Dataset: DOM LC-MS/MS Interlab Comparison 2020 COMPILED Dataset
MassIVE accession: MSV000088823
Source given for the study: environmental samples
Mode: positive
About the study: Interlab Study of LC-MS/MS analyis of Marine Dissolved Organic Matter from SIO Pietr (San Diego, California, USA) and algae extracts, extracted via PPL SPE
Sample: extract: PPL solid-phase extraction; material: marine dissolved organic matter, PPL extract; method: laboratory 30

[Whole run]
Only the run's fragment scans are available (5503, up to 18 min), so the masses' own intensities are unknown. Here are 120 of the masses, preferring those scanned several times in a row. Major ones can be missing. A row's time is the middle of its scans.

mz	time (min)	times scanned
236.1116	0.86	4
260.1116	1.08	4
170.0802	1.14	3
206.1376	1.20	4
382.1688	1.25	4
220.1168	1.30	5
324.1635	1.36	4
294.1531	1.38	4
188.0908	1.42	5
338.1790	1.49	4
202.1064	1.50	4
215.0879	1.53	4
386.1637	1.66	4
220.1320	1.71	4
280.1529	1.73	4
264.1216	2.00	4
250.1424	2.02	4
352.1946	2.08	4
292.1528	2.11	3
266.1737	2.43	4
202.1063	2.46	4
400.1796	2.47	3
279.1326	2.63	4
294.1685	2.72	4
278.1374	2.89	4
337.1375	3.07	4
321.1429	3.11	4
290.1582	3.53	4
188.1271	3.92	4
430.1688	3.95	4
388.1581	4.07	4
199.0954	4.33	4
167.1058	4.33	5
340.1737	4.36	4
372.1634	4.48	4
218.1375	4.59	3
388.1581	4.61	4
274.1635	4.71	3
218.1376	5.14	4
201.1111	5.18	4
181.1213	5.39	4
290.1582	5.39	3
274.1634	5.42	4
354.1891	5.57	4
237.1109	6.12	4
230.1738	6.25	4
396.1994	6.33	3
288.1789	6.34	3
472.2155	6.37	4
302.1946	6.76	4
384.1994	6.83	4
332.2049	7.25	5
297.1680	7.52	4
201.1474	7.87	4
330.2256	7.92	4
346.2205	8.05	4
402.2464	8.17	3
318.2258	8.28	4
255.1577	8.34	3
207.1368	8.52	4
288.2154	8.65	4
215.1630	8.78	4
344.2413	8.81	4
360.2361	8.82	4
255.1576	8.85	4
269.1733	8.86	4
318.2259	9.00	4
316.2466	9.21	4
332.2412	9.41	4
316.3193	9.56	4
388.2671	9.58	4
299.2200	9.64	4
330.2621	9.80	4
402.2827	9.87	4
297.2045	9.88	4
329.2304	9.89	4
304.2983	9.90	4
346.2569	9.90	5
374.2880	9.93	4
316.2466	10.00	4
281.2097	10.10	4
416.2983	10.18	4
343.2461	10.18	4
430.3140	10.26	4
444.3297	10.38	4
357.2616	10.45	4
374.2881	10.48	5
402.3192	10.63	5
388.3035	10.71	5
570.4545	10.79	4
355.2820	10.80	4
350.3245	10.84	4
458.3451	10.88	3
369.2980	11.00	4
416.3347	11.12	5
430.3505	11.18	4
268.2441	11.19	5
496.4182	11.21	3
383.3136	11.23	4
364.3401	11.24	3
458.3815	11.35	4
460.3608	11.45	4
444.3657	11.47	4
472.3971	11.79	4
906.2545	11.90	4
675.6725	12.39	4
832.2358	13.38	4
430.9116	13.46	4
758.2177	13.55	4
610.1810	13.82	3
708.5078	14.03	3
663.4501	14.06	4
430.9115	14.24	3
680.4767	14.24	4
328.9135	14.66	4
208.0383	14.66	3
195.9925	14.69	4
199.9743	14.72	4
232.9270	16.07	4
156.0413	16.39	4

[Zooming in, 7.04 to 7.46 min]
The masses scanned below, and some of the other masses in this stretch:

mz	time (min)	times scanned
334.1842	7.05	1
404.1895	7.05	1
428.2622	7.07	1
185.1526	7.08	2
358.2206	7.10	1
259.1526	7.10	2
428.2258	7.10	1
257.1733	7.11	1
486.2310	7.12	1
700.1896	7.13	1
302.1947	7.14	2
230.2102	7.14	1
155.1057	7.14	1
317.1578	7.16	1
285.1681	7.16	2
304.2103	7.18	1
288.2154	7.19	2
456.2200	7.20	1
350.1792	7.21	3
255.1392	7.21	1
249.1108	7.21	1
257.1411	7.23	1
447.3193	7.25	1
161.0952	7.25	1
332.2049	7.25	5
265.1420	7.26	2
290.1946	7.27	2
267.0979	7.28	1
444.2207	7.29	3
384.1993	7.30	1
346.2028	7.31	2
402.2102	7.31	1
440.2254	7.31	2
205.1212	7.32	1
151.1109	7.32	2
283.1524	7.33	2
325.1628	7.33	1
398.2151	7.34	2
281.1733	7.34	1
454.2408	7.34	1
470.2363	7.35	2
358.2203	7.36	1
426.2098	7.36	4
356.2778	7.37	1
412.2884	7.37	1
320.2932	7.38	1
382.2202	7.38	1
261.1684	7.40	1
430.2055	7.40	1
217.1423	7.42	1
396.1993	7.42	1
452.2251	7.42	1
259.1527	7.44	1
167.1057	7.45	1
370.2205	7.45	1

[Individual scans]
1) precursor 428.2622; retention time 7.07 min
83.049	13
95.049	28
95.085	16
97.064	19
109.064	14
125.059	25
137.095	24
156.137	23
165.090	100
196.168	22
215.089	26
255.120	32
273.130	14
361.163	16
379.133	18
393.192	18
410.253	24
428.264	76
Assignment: Best ion formula, uncertain: C22H38NO7+. Confidence 0.76.
Peaks: 428.264: precursor; 255.120: C13H19O5+ (C9H19NO2 lost); 215.089: C10H15O5+; 196.168: C12H22NO+; 165.090: C10H13O2+; 156.137: C9H18NO+; 137.095: C9H13O+; 125.059: C7H9O2+; 109.064: C7H9O+; 97.064: C6H9O+; 95.085: C7H11+; 95.049: C6H7O+; 83.049: C5H7O+

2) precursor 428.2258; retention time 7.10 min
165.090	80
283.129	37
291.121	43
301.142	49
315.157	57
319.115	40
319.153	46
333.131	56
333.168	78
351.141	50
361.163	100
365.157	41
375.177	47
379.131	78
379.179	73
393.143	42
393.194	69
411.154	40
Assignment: C21H34NO8+; most likely C21H30O8 as [M+NH4]+. No structure assigned. Confidence 0.96.
Peaks: 375.177: C21H27O6+ (2 H2O + NH3 lost); 365.157: C19H25O7+; 361.163: C20H25O6+; 351.141: C18H23O7+; 333.168: C19H25O5+; 333.131: C18H21O6+; 319.153: C18H23O5+; 315.157: C19H23O4+; 301.142: C18H21O4+; 165.090: C10H13O2+

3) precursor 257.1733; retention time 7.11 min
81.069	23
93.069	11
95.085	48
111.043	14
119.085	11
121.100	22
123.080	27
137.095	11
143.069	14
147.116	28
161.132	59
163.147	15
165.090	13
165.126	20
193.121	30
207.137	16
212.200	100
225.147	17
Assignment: C14H25O4+; most likely C14H24O4 as [M+H]+. No structure assigned. Confidence 0.94.
Peaks: 225.147: C13H21O3+ (CH4O lost); 207.137: C13H19O2+; 193.121: C12H17O2+; 165.126: C11H17O+ (C3H8O3 lost); 163.147: C12H19+ (C2H6O4 lost); 161.132: C12H17+; 147.116: C11H15+; 143.069: C7H11O3+ (C7H14O lost); 137.095: C9H13O+ (C5H12O3 lost); 123.080: C8H11O+ (C6H14O3 lost); 121.100: C9H13+ (C5H12O4 lost); 119.085: C9H11+; 111.043: C6H7O2+ (C8H18O2 lost); 95.085: C7H11+ (C7H14O4 lost); 93.069: C7H9+ (C7H16O4 lost); 81.069: C6H9+ (C8H16O4 lost)

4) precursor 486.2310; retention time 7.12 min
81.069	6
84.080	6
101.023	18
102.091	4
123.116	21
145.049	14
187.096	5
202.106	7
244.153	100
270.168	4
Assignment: Best ion formula, uncertain: C23H36NO10+. Confidence 0.82.
Peaks: 270.168: C14H24NO4+; 244.153: C12H22NO4+; 202.106: C9H16NO4+; 187.096: C9H15O4+; 145.049: C6H9O4+; 123.116: C9H15+; 101.023: C4H5O3+; 81.069: C6H9+

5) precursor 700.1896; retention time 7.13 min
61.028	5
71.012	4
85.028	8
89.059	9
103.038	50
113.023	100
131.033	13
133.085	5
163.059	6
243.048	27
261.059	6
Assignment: C26H38NO21+; most likely C26H34O21 as [M+NH4]+. No structure assigned. Confidence 0.88. Class: Carboxylic acids and derivatives.
Peaks: 261.059: C10H13O8+; 243.048: C10H11O7+; 163.059: C6H11O5+; 133.085: C6H13O3+; 131.033: C5H7O4+; 113.023: C5H5O3+; 103.038: C4H7O3+; 89.059: C4H9O2+; 85.028: C4H5O2+; 71.012: C3H3O2+; 61.028: C2H5O2+

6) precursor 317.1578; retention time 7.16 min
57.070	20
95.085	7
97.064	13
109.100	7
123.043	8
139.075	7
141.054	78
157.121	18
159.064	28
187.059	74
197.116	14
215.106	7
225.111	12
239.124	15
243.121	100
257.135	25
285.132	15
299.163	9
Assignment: C15H25O7+; most likely C15H24O7 as [M+H]+. No structure assigned. Confidence 0.87.
Peaks: 285.132: C14H21O6+ (CH4O lost); 243.121: C12H19O5+ (C3H6O2 lost); 225.111: C12H17O4+ (C3H8O3 lost); 215.106: C14H15O2+; 197.116: C11H17O3+ (C4H8O4 lost); 187.059: C8H11O5+ (C7H14O2 lost); 159.064: C7H11O4+ (C8H14O3 lost); 157.121: C9H17O2+ (C6H8O5 lost); 141.054: C7H9O3+ (C8H16O4 lost); 139.075: C8H11O2+ (C7H14O5 lost); 123.043: C7H7O2+ (C8H18O5 lost); 109.100: C8H13+; 97.064: C6H9O+; 95.085: C7H11+; 57.070: C4H9+

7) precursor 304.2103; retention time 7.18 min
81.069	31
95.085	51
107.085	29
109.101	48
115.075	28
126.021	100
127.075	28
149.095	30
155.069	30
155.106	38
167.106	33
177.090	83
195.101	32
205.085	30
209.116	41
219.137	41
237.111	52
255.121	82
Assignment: Best ion formula, uncertain: C15H30NO5+. This ion alone may not settle the call. Confidence 0.86.
Peaks: 219.137: C14H19O2+; 209.116: C12H17O3+; 167.106: C10H15O2+; 155.106: C9H15O2+ (C6H15NO3 lost); 155.069: C8H11O3+; 149.095: C10H13O+; 127.075: C7H11O2+ (C8H19NO3 lost); 115.075: C6H11O2+ (C9H19NO3 lost); 109.101: C8H13+ (C7H17NO5 lost); 107.085: C8H11+; 95.085: C7H11+; 81.069: C6H9+

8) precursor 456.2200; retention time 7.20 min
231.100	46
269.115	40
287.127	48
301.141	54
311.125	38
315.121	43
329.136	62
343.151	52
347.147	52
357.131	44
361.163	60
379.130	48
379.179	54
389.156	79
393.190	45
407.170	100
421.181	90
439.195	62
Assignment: C22H34NO9+; most likely C22H30O9 as [M+NH4]+. No structure assigned. Confidence 0.95.
Peaks: 393.190: C21H29O7+ (CH5NO2 lost); 361.163: C20H25O6+; 357.131: C20H21O6+; 347.147: C19H23O6+; 343.151: C20H23O5+; 329.136: C19H21O5+; 311.125: C19H19O4+; 231.100: C14H15O3+

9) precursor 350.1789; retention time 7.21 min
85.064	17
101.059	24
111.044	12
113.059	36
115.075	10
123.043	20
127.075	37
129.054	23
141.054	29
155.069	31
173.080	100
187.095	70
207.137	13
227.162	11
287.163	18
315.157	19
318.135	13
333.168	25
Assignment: C15H28NO8+; most likely C15H24O8 as [M+NH4]+. No structure assigned. Confidence 0.97.
Peaks: 227.162: C13H23O3+ (C2H5NO5 lost); 207.137: C13H19O2+; 187.095: C9H15O4+ (C6H13NO4 lost); 173.080: C8H13O4+ (C7H15NO4 lost); 155.069: C8H11O3+ (C7H17NO5 lost); 141.054: C7H9O3+; 129.054: C6H9O3+; 127.075: C7H11O2+; 123.043: C7H7O2+; 115.075: C6H11O2+; 113.059: C6H9O2+; 111.044: C6H7O2+; 101.059: C5H9O2+; 85.064: C5H9O+

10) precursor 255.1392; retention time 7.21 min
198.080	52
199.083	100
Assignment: Best ion formula, uncertain: C14H21O4+. The selected precursor is its M+2 isotope peak.

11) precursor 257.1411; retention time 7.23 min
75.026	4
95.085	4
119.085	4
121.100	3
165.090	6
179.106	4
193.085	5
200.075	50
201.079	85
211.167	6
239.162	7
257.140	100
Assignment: Mass differences fit C4H8 to 201.079.

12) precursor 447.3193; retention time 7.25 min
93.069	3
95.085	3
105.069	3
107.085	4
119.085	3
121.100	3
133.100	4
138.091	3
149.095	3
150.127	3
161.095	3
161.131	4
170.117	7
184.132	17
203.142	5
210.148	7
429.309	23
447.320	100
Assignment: The ion is C26H43N2O4+. Confidence 1.00.
Peaks: 447.320: precursor; 429.309: C26H41N2O3+ (H2O lost); 210.148: C12H20NO2+; 203.142: C14H19O+; 184.132: C10H18NO2+; 170.117: C9H16NO2+; 161.131: C12H17+; 161.095: C11H13O+; 150.127: C10H16N+; 149.095: C10H13O+; 138.091: C8H12NO+; 133.100: C10H13+; 121.100: C9H13+; 119.085: C9H11+; 107.085: C8H11+; 105.069: C8H9+; 95.085: C7H11+; 93.069: C7H9+

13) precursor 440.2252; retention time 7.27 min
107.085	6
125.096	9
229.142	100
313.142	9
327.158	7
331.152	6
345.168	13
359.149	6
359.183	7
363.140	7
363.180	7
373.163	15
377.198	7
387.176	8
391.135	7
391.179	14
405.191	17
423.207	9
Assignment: C22H34NO8+; most likely C22H30O8 as [M+NH4]+. No structure assigned. Confidence 0.75.
Peaks: 373.163: C21H25O6+; 359.183: C21H27O5+; 345.168: C20H25O5+; 331.152: C19H23O5+; 327.158: C20H23O4+; 313.142: C19H21O4+; 229.142: C12H21O4+; 125.096: C8H13O+; 107.085: C8H11+

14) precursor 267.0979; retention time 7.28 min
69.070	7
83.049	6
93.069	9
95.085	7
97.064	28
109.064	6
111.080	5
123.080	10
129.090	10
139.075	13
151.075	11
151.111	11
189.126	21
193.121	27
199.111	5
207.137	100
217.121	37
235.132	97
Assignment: Best ion formula, uncertain: C12H20KO4+. This ion alone may not settle the call. Much of the strong signal is not assigned to this ion.

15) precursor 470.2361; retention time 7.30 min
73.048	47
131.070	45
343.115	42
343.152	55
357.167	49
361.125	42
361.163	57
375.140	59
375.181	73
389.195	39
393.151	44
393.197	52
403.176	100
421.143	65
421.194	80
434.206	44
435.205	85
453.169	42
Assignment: The ion is C23H36NO9+.

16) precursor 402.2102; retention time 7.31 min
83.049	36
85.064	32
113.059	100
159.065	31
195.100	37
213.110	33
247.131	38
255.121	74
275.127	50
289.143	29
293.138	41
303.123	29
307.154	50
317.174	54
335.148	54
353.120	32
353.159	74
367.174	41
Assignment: C19H32NO8+; most likely C19H28O8 as [M+NH4]+. No structure assigned. Confidence 0.96.
Peaks: 367.174: C19H27O7+ (H2O + NH3 lost); 275.127: C16H19O4+; 255.121: C13H19O5+ (C6H13NO3 lost); 213.110: C11H17O4+ (C8H15NO4 lost); 195.100: C11H15O3+; 159.065: C7H11O4+; 113.059: C6H9O2+; 85.064: C5H9O+; 83.049: C5H7O+

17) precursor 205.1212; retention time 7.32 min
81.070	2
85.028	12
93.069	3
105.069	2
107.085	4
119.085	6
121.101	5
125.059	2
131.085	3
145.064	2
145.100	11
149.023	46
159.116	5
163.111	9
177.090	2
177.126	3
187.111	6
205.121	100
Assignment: The ion is C13H17O2+. Confidence 0.99.
Peaks: 205.121: precursor; 187.111: C13H15O+ (H2O lost); 177.126: C12H17O+ (CO lost); 177.090: C11H13O2+ (C2H4 lost); 163.111: C11H15O+ (C2H2O lost); 159.116: C12H15+ (CH2O2 lost); 145.100: C11H13+ (C2H4O2 lost); 145.064: C10H9O+ (C3H8O lost); 131.085: C10H11+ (C3H6O2 lost); 125.059: C7H9O2+ (C6H8 lost); 121.101: C9H13+ (C4H4O2 lost); 119.085: C9H11+ (C4H6O2 lost); 107.085: C8H11+ (C5H6O2 lost); 105.069: C8H9+ (C5H8O2 lost); 93.069: C7H9+ (C6H8O2 lost); 85.028: C4H5O2+ (C9H12 lost); 81.070: C6H9+ (C7H8O2 lost)

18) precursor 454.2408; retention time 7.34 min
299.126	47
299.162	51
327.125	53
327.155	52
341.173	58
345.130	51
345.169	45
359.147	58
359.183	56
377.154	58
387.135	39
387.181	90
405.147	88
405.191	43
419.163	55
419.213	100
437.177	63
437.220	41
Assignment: C23H36NO8+; most likely C23H32O8 as [M+NH4]+. No structure assigned.

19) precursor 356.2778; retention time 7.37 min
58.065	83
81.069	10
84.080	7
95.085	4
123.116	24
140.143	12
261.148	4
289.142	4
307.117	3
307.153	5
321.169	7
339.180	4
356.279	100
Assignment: C20H38NO4+; most likely C20H37NO4 as [M+H]+. No structure assigned. Confidence 0.93. Class: Fatty Acyls.
Ranked candidates for C20H37NO4 [M+H]+: COC(=O)CCCCCCCCC(=O)OC1CC(C)(C)NC(C)(C)C1 (in silico) 0.11; CCC(C)(CC(C)(C)C(=O)OC)C(=O)OC1CC(C)(C)NC(C)(C)C1 0.03; something else 0.86
Peaks: 356.279: precursor; 140.143: C9H18N+; 123.116: C9H15+; 95.085: C7H11+; 84.080: C5H10N+; 81.069: C6H9+; 58.065: C3H8N+

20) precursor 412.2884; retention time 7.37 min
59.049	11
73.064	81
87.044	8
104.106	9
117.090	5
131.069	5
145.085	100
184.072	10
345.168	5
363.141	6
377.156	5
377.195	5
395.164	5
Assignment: Best ion formula, uncertain: C19H42NO8+. Confidence 0.53.
Peaks: 145.085: C7H13O3+; 131.069: C6H11O3+; 117.090: C6H13O2+; 104.106: C5H14NO+; 87.044: C4H7O2+; 73.064: C4H9O+; 59.049: C3H7O+

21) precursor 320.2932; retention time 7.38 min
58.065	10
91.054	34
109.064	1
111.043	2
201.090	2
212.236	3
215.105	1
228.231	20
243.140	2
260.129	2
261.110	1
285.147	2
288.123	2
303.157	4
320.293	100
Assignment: C21H38NO+; most likely C21H38NO as [M]+. No structure assigned. Confidence 0.92. Class: Benzene and substituted derivatives.
Ranked candidates for C21H38NO [M]+: benzyl-(12-hydroxydodecyl)-dimethylazanium, C[N+](C)(CCCCCCCCCCCCO)Cc1ccccc1 0.27; benzyl-(2-hydroxydodecyl)-dimethylazanium, CCCCCCCCCCC(O)C[N+](C)(C)Cc1ccccc1 0.04; something else 0.69
Peaks: 320.293: precursor; 228.231: C14H30NO+ (C7H8 lost); 212.236: C14H30N+ (C7H8O lost); 109.064: C7H9O+; 91.054: C7H7+; 58.065: C3H8N+

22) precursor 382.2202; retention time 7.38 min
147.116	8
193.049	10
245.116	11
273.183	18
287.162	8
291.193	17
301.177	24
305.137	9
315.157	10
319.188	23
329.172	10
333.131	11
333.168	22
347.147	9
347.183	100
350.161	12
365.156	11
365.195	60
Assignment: C20H32NO6+; most likely C20H28O6 as [M+NH4]+. No structure assigned. Confidence 0.98.
Peaks: 365.195: C20H29O6+ (NH3 lost); 347.183: C20H27O5+ (H2O + NH3 lost); 333.168: C19H25O5+; 319.188: C19H27O4+ (CH5NO2 lost); 315.157: C19H23O4+; 305.137: C17H21O5+; 301.177: C19H25O3+; 291.193: C18H27O3+ (C2H5NO3 lost); 287.162: C18H23O3+; 273.183: C18H25O2+ (C2H7NO4 lost); 193.049: C10H9O4+ (C10H23NO2 lost); 147.116: C11H15+

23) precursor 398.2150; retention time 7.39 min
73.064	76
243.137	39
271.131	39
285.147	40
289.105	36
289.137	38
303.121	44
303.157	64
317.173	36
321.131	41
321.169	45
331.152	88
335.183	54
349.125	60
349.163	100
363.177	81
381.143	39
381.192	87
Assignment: C20H32NO7+; most likely C20H28O7 as [M+NH4]+. No structure assigned. Confidence 0.97.
Peaks: 363.177: C20H27O6+ (H2O + NH3 lost); 349.163: C19H25O6+; 335.183: C19H27O5+ (CH5NO2 lost); 331.152: C19H23O5+; 321.169: C18H25O5+ (C2H7NO2 lost); 321.131: C17H21O6+; 317.173: C19H25O4+; 303.157: C18H23O4+; 303.121: C17H19O5+; 285.147: C18H21O3+; 271.131: C17H19O3+; 73.064: C4H9O+

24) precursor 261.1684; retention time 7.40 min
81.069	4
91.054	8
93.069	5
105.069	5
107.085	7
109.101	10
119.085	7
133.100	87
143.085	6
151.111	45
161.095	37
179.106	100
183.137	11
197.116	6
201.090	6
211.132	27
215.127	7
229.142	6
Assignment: C13H25O5+; most likely C13H24O5 as [M+H]+. No structure assigned. Confidence 1.00.
Peaks: 229.142: C12H21O4+ (CH4O lost); 215.127: C11H19O4+ (C2H6O lost); 211.132: C12H19O3+; 197.116: C11H17O3+; 183.137: C11H19O2+ (C2H6O3 lost); 179.106: C11H15O2+; 161.095: C11H13O+; 151.111: C10H15O+; 143.085: C11H11+; 133.100: C10H13+; 119.085: C9H11+; 109.101: C8H13+ (C5H12O5 lost); 107.085: C8H11+; 105.069: C8H9+; 93.069: C7H9+; 91.054: C7H7+; 81.069: C6H9+ (C7H16O5 lost)

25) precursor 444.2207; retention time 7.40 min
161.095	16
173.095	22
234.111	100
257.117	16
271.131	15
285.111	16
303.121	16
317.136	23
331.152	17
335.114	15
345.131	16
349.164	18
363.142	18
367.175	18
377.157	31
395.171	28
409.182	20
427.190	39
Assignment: The ion is C21H34NO9+. This scan alone may not settle the call. Confidence 0.96.
Peaks: 377.157: C20H25O7+; 363.142: C19H23O7+; 345.131: C19H21O6+; 331.152: C19H23O5+; 317.136: C18H21O5+; 234.111: C13H16NO3+; 173.095: C12H13O+; 161.095: C11H13O+

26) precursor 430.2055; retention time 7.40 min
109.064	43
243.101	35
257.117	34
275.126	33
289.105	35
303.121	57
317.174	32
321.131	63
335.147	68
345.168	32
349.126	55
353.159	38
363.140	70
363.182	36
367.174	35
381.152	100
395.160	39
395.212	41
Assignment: Best ion formula, uncertain: C20H32NO9+. This ion alone may not settle the call. Confidence 0.65.
Peaks: 381.152: C19H25O8+; 367.174: C19H27O7+ (CH5NO2 lost); 349.126: C18H21O7+; 335.147: C18H23O6+; 321.131: C17H21O6+; 317.174: C19H25O4+; 303.121: C17H19O5+; 109.064: C7H9O+

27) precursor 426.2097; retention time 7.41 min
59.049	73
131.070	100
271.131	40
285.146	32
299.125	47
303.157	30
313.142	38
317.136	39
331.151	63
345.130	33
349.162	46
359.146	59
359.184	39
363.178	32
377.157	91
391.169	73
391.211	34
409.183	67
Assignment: C21H32NO8+; most likely C21H28O8 as [M+NH4]+. No structure assigned. Confidence 0.98.
Peaks: 409.183: C21H29O8+ (NH3 lost); 377.157: C20H25O7+; 363.178: C20H27O6+ (CH5NO2 lost); 359.146: C20H23O6+; 349.162: C19H25O6+ (C2H7NO2 lost); 345.130: C19H21O6+; 331.151: C19H23O5+; 317.136: C18H21O5+; 313.142: C19H21O4+; 303.157: C18H23O4+ (C3H9NO4 lost); 299.125: C18H19O4+; 285.146: C18H21O3+; 131.070: C6H11O3+; 59.049: C3H7O+

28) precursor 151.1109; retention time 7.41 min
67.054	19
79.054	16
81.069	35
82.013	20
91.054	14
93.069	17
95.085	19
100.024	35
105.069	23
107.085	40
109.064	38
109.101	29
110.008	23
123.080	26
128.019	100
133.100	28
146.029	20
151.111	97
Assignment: C10H15O+; most likely C10H14O as [M+H]+. No structure assigned. Confidence 0.71.
Ranked candidates for C10H14O [M+H]+: Carvacrol, Cc1ccc(C(C)C)cc1O 0.08; 1s-(-)-Verbenone, CC1=CC(=O)C2CC1C2(C)C 0.08; 4-Isopropyl-3-methylphenol, Cc1cc(O)ccc1C(C)C 0.06; something else 0.78
Peaks: 151.111: precursor; 133.100: C10H13+ (H2O lost); 123.080: C8H11O+ (C2H4 lost); 109.101: C8H13+ (C2H2O lost); 109.064: C7H9O+ (C3H6 lost); 107.085: C8H11+ (C2H4O lost); 105.069: C8H9+ (C2H6O lost); 95.085: C7H11+ (C3H4O lost); 93.069: C7H9+ (C3H6O lost); 91.054: C7H7+ (C3H8O lost); 81.069: C6H9+ (C4H6O lost); 79.054: C6H7+ (C4H8O lost); 67.054: C5H7+ (C5H8O lost)

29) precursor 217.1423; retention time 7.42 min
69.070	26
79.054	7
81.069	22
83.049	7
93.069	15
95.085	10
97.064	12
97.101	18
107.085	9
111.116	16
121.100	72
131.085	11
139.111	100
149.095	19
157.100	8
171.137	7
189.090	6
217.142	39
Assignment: 10-Methoxy-10-oxodecanoic acid, C11H20O4, [M+H]+, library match (level 2). SMILES COC(=O)CCCCCCCCC(=O)O Regioisomers cannot be ruled out by MS2. Belongs to Organic acids and derivatives / Hydroxy acids and derivatives.
Peaks: 217.142: precursor; 171.137: C10H19O2+ (CH2O2 lost); 149.095: C10H13O+; 139.111: C9H15O+ (C2H6O3 lost); 131.085: C10H11+; 121.100: C9H13+; 111.116: C8H15+ (C3H6O4 lost); 107.085: C8H11+; 97.101: C7H13+ (C4H8O4 lost); 97.064: C6H9O+ (C5H12O3 lost); 95.085: C7H11+ (C4H10O4 lost); 93.069: C7H9+; 83.049: C5H7O+ (C6H14O3 lost); 81.069: C6H9+ (C5H12O4 lost); 79.054: C6H7+; 69.070: C5H9+ (C6H12O4 lost)

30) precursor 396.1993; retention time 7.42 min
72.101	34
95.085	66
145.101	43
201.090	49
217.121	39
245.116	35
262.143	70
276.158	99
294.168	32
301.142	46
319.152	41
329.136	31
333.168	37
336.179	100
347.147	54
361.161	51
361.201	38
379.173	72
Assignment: The ion is C20H30NO7+. Confidence 0.99.
Peaks: 379.173: C20H27O7+ (NH3 lost); 347.147: C19H23O6+; 336.179: C18H26NO5+ (C2H4O2 lost); 333.168: C19H25O5+ (CH5NO2 lost); 329.136: C19H21O5+; 319.152: C18H23O5+ (C2H7NO2 lost); 301.142: C18H21O4+; 294.168: C16H24NO4+ (C4H6O3 lost); 276.158: C16H22NO3+ (C4H8O4 lost); 262.143: C15H20NO3+ (C5H10O4 lost); 245.116: C15H17O3+ (C5H13NO4 lost); 217.121: C14H17O2+ (C6H13NO5 lost); 201.090: C13H13O2+ (C7H17NO5 lost); 145.101: C11H13+; 95.085: C7H11+

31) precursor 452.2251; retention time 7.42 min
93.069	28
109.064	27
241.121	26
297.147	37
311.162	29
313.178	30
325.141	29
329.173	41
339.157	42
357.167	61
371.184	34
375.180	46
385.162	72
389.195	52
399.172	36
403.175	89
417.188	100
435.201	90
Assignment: C23H34NO8+; most likely C23H30O8 as [M+NH4]+. No structure assigned. Confidence 0.86.
Peaks: 417.188: C23H29O7+ (H2O + NH3 lost); 389.195: C22H29O6+ (CH5NO2 lost); 385.162: C22H25O6+; 371.184: C22H27O5+; 357.167: C21H25O5+; 339.157: C21H23O4+; 329.173: C20H25O4+ (C3H9NO4 lost); 325.141: C20H21O4+; 313.178: C20H25O3+ (C3H9NO5 lost); 311.162: C20H23O3+; 241.121: C16H17O2+; 109.064: C7H9O+; 93.069: C7H9+

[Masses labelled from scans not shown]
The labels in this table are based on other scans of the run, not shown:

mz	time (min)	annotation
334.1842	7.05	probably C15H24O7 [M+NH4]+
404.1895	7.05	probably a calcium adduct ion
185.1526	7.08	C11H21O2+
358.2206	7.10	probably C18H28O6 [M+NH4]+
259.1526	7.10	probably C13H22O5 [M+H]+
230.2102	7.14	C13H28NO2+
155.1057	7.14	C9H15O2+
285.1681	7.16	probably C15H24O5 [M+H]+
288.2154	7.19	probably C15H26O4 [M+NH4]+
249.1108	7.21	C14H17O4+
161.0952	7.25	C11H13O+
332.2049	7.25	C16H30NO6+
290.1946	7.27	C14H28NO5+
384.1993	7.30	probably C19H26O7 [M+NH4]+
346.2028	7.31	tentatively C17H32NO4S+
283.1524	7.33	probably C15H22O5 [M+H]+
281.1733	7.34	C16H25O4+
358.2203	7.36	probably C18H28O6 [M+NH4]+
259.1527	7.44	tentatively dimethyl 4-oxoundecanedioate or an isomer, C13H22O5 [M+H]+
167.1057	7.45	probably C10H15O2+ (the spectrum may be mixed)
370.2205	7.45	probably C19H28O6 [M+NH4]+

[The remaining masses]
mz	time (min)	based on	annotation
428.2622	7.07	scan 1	tentatively C22H38NO7+
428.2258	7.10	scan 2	probably C21H30O8 [M+NH4]+
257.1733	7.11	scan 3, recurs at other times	probably C14H24O4 [M+H]+ (perhaps background, or a peak's tail)
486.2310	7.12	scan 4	tentatively C23H36NO10+
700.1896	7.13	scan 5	probably C26H34O21 [M+NH4]+
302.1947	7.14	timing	probably [M+NH4]+ of the molecule that gives 285.1681 (C15H24O5)
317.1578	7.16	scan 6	probably C15H24O7 [M+H]+
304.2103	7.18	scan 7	tentatively C15H30NO5+
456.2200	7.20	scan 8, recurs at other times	probably C22H30O9 [M+NH4]+ (perhaps background, or a peak's tail)
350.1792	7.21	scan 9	probably C15H24O8 [M+NH4]+
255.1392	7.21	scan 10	perhaps an isotope peak of C14H21O4+
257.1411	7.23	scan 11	unknown
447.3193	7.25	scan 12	C26H43N2O4+
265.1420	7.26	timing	probably [M+H-H2O]+ of the molecule that gives 283.1524 (C15H22O5)
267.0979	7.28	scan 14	tentatively C12H20KO4+ (the spectrum may be mixed)
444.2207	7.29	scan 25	probably C21H34NO9+
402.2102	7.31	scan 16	probably C19H28O8 [M+NH4]+
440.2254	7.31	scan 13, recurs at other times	probably C22H30O8 [M+NH4]+ (perhaps background, or a peak's tail)
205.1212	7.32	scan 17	C13H17O2+
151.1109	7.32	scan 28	probably C10H14O [M+H]+
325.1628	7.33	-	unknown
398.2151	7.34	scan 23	probably C20H28O7 [M+NH4]+
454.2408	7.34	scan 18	probably C23H32O8 [M+NH4]+
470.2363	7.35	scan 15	probably C23H36NO9+
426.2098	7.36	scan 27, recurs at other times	probably C21H28O8 [M+NH4]+ (perhaps background, or a peak's tail)
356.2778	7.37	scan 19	probably C20H37NO4 [M+H]+
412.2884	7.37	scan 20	tentatively C19H42NO8+
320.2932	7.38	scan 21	probably C21H38NO [M]+
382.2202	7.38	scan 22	probably C20H28O6 [M+NH4]+
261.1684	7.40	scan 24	probably C13H24O5 [M+H]+
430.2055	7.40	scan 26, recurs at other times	tentatively C20H32NO9+ (perhaps background, or a peak's tail)
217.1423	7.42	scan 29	putatively 10-Methoxy-10-oxodecanoic acid, C11H20O4 [M+H]+, usually a lab contaminant
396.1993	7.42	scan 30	C20H30NO7+
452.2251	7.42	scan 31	probably C23H30O8 [M+NH4]+

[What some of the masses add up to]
- At 7.16 min, 2 masses probably come from one molecule, C15H24O5: 285.1681 [M+H]+ and 302.1947 [M+NH4]+.
- At 7.33 min, 2 masses probably come from one molecule, C15H22O5: 283.1524 [M+H]+ and 265.1420 [M+H-H2O]+.